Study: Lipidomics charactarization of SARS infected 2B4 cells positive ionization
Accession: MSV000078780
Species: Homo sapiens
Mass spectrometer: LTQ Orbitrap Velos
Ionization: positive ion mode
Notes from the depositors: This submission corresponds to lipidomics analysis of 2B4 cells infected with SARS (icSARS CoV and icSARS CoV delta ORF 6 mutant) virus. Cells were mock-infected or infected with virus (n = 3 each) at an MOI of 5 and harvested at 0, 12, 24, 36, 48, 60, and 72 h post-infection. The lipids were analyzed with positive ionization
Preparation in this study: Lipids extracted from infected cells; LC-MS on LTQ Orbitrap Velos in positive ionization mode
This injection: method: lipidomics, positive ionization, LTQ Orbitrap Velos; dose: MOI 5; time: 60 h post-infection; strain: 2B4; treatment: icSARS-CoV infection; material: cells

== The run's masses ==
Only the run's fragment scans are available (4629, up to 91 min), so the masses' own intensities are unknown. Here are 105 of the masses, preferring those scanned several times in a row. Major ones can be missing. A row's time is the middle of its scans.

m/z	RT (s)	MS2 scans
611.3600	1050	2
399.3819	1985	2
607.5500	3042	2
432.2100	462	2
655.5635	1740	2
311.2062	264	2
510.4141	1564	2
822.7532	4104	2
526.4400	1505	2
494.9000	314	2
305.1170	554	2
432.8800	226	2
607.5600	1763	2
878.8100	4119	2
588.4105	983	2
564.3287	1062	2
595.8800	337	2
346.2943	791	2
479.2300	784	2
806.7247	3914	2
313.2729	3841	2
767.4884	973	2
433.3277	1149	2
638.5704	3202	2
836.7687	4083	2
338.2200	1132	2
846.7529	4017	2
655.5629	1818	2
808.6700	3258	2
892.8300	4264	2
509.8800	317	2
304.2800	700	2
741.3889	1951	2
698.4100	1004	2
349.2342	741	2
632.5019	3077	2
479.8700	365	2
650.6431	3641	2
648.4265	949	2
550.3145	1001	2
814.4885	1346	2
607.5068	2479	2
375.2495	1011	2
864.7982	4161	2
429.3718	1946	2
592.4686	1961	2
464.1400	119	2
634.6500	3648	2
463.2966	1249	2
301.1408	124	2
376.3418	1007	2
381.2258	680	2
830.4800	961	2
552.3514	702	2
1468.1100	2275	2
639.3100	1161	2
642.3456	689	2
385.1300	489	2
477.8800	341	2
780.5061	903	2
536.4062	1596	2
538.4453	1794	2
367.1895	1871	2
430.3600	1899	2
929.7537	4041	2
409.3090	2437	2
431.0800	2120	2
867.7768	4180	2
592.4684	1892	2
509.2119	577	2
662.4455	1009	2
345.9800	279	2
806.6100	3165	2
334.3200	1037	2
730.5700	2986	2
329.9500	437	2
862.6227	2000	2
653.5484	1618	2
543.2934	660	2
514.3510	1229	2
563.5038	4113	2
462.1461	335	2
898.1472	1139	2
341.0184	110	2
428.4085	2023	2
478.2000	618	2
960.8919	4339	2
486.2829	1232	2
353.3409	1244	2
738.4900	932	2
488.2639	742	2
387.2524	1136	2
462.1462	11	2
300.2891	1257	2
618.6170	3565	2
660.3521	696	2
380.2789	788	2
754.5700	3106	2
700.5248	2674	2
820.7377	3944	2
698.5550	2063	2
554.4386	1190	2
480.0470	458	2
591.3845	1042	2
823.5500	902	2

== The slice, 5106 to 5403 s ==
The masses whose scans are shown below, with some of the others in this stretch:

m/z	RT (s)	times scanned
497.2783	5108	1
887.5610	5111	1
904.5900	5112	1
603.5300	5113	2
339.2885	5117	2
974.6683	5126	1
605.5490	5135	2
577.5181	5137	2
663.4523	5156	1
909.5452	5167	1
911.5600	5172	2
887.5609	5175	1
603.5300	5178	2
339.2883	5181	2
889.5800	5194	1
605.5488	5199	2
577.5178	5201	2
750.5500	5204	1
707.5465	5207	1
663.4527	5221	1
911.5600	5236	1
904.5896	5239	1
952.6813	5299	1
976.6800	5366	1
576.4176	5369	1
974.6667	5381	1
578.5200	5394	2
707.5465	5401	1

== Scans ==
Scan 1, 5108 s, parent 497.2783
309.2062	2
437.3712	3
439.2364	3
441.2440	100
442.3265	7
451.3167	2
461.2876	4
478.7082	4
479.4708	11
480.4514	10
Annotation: Composition C28H43NaO4P+; not identified further. This ion alone may not settle the call. Much of the strong signal is not assigned to this ion.

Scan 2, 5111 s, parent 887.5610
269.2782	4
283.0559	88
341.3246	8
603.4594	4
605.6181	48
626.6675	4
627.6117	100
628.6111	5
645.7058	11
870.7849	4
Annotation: Tentative composition C47H84O13P+. A better scan would help confirm this.

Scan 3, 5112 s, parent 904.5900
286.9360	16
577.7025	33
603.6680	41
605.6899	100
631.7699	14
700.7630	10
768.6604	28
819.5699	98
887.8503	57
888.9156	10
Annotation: Tentative composition C47H87NO13P+. Much of the strong signal is not assigned to this ion.

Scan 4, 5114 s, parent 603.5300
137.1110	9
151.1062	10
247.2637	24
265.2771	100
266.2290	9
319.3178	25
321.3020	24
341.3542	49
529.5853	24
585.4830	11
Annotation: Composition C39H71O4+; not identified further. A better scan would help confirm this. Much of the strong signal is not assigned to this ion.

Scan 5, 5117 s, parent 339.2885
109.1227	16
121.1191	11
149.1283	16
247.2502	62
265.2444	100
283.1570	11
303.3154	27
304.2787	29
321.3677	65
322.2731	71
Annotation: Composition C21H39O3+; not identified further. A better scan would help confirm this. Much of the strong signal is not assigned to this ion.

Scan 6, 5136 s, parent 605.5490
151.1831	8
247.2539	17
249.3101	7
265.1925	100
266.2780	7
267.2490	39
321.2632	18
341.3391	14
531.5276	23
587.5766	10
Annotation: Composition C39H73O4+; not identified further. A better scan would help confirm this.

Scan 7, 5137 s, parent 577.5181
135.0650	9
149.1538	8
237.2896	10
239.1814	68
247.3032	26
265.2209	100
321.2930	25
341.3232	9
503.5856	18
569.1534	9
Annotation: Composition C37H69O4+; not identified further. A better scan would help confirm this.

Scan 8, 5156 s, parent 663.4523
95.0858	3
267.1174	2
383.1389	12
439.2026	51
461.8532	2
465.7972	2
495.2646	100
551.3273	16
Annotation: Likely Tris(2,4-di-tert-butylphenyl)phosphate, CC(C)(C)c1ccc(OP(=O)(Oc2ccc(C(C)(C)C)cc2C(C)(C)C)Oc2ccc(C(C)(C)C)cc2C(C)(C)C)c(C(C)(C)C)c1 or a close isomer (C42H63O4P, [M+H]+). (p = 0.83). Class: Organic phosphoric acids and derivatives.
Assigned peaks:
551.3273 C34H48O4P+
495.2646 C30H40O4P+
439.2026 C26H32O4P+
383.1389 C22H24O4P+
Ranked candidates for C42H63O4P [M+H]+:
Tris(2,4-di-tert-butylphenyl)phosphate, CC(C)(C)c1ccc(OP(=O)(Oc2ccc(C(C)(C)C)cc2C(C)(C)C)Oc2ccc(C(C)(C)C)cc2C(C)(C)C)c(C(C)(C)C)c1 0.43
tris(3,5-ditert-butylphenyl) phosphate, CC(C)(C)c1cc(OP(=O)(Oc2cc(C(C)(C)C)cc(C(C)(C)C)c2)Oc2cc(C(C)(C)C)cc(C(C)(C)C)c2)cc(C(C)(C)C)c1 0.03
not listed 0.54

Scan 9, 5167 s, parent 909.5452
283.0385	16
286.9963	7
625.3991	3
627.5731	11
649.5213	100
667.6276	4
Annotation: Ion C49H82O13P+, likely [M+H]+ of C49H81O13P; structure open. (p = 0.80).
Assigned peaks:
649.5213 C43H69O4+
627.5731 C42H75O3+

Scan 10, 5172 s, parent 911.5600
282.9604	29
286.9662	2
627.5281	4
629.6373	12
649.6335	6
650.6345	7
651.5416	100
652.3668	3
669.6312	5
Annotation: Probably PI 38:3, C47H85O13P, as [M+Na]+. A better scan would help confirm this. (p = 0.90).
Assigned peaks:
282.9604 C8H5NaO8P+

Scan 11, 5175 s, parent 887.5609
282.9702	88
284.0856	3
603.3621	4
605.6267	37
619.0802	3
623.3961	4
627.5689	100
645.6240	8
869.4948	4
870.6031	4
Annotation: Probably PI 38:4, C47H83O13P, as [M+H]+. A better scan would help confirm this. (p = 0.80).
Assigned peaks:
627.5689 C42H75O3+

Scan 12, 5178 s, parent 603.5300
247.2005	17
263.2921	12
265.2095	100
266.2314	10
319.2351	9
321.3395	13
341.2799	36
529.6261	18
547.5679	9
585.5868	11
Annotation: Tentative composition C39H71O4+. A better scan would help confirm this. Much of the strong signal is not assigned to this ion.

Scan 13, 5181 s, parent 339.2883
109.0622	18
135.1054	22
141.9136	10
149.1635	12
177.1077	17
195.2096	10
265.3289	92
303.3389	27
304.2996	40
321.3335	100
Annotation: Composition C21H39O3+; not identified further. A better scan would help confirm this. Much of the strong signal is not assigned to this ion.

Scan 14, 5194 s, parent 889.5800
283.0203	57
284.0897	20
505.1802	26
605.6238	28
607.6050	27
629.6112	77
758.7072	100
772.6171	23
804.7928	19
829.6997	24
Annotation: Tentative composition C47H86O13P+. This ion alone may not settle the call.

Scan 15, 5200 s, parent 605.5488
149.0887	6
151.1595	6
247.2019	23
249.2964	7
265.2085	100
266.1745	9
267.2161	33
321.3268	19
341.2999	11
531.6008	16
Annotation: Tentative composition C39H73O4+. Much of the strong signal is not assigned to this ion.

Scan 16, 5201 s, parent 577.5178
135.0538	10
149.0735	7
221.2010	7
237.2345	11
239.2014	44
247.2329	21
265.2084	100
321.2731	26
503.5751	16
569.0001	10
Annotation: Tentative composition C37H69O4+.

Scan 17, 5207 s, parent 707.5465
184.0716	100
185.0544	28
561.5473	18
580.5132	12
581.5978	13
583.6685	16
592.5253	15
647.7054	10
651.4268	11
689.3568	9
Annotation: Tentative composition C41H76N2O5P+.

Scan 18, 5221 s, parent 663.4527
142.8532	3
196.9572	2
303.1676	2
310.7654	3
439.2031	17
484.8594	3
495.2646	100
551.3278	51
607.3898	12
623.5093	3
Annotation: Likely Tris(2,4-di-tert-butylphenyl)phosphate, CC(C)(C)c1ccc(OP(=O)(Oc2ccc(C(C)(C)C)cc2C(C)(C)C)Oc2ccc(C(C)(C)C)cc2C(C)(C)C)c(C(C)(C)C)c1 or a close isomer (C42H63O4P, [M+H]+). (p = 0.74).
Assigned peaks:
607.3898 C38H56O4P+ loss of C4H8
551.3278 C34H48O4P+
495.2646 C30H40O4P+
439.2031 C26H32O4P+
Ranked candidates for C42H63O4P [M+H]+:
Tris(2,4-di-tert-butylphenyl)phosphate, CC(C)(C)c1ccc(OP(=O)(Oc2ccc(C(C)(C)C)cc2C(C)(C)C)Oc2ccc(C(C)(C)C)cc2C(C)(C)C)c(C(C)(C)C)c1 0.43
tris(3,5-ditert-butylphenyl) phosphate, CC(C)(C)c1cc(OP(=O)(Oc2cc(C(C)(C)C)cc(C(C)(C)C)c2)Oc2cc(C(C)(C)C)cc(C(C)(C)C)c2)cc(C(C)(C)C)c1 0.04
not listed 0.53

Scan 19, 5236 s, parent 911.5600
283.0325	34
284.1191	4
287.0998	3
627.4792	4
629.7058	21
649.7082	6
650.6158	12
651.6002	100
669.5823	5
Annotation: A weak lead: PI 38:3, C47H85O13P, [M+Na]+. A better scan would help confirm this. (p = 0.67).
Assigned peaks:
669.5823 C44H77O4+

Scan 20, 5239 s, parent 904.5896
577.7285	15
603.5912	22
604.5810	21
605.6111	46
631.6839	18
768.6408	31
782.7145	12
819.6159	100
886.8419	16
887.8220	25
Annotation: Tentative composition C47H87NO13P+.

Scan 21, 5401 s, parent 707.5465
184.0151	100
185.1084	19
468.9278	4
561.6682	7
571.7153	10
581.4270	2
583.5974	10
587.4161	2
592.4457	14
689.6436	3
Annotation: Tentative formulas, best first: C41H76N2O5P+ 0.14. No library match.

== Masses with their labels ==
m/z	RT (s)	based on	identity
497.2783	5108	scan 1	probably C28H43NaO4P+ (the spectrum may be mixed)
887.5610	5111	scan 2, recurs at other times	tentatively C47H84O13P+ (perhaps background, or a peak's tail)
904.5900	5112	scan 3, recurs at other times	tentatively C47H87NO13P+ (the spectrum may be mixed) (perhaps background, or a peak's tail)
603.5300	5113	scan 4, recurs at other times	probably C39H71O4+ (the spectrum may be mixed) (perhaps background, or a peak's tail)
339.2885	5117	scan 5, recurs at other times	probably C21H39O3+ (the spectrum may be mixed) (perhaps background, or a peak's tail)
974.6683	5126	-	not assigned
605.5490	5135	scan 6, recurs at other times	probably C39H73O4+ (perhaps background, or a peak's tail)
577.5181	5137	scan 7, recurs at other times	probably C37H69O4+ (perhaps background, or a peak's tail)
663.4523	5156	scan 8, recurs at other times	likely Tris(2,4-di-tert-butylphenyl)phosphate or an isomer, C42H63O4P [M+H]+, usually a lab contaminant (perhaps background, or a peak's tail)
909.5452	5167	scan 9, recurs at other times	probably C49H81O13P [M+H]+ (perhaps background, or a peak's tail)
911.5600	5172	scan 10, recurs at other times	likely PI 38:3, C47H85O13P [M+Na]+ (perhaps background, or a peak's tail)
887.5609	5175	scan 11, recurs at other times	likely PI 38:4, C47H83O13P [M+H]+ (perhaps background, or a peak's tail)
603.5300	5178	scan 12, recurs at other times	tentatively C39H71O4+ (the spectrum may be mixed) (perhaps background, or a peak's tail)
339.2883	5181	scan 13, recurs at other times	probably C21H39O3+ (the spectrum may be mixed) (perhaps background, or a peak's tail)
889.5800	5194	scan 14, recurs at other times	tentatively C47H86O13P+ (perhaps background, or a peak's tail)
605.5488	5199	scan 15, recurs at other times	tentatively C39H73O4+ (the spectrum may be mixed) (perhaps background, or a peak's tail)
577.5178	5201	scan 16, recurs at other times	tentatively C37H69O4+ (perhaps background, or a peak's tail)
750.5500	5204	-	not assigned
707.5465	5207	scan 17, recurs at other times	tentatively C41H76N2O5P+ (perhaps background, or a peak's tail)
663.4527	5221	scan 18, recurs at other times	likely Tris(2,4-di-tert-butylphenyl)phosphate or an isomer, C42H63O4P [M+H]+, usually a lab contaminant (perhaps background, or a peak's tail)
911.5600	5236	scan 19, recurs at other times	tentatively PI 38:3, C47H85O13P [M+Na]+ (perhaps background, or a peak's tail)
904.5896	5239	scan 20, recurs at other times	tentatively C47H87NO13P+ (perhaps background, or a peak's tail)
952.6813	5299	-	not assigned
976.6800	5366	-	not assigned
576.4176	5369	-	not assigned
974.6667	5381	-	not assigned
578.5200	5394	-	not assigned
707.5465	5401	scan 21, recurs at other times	not assigned (perhaps background, or a peak's tail)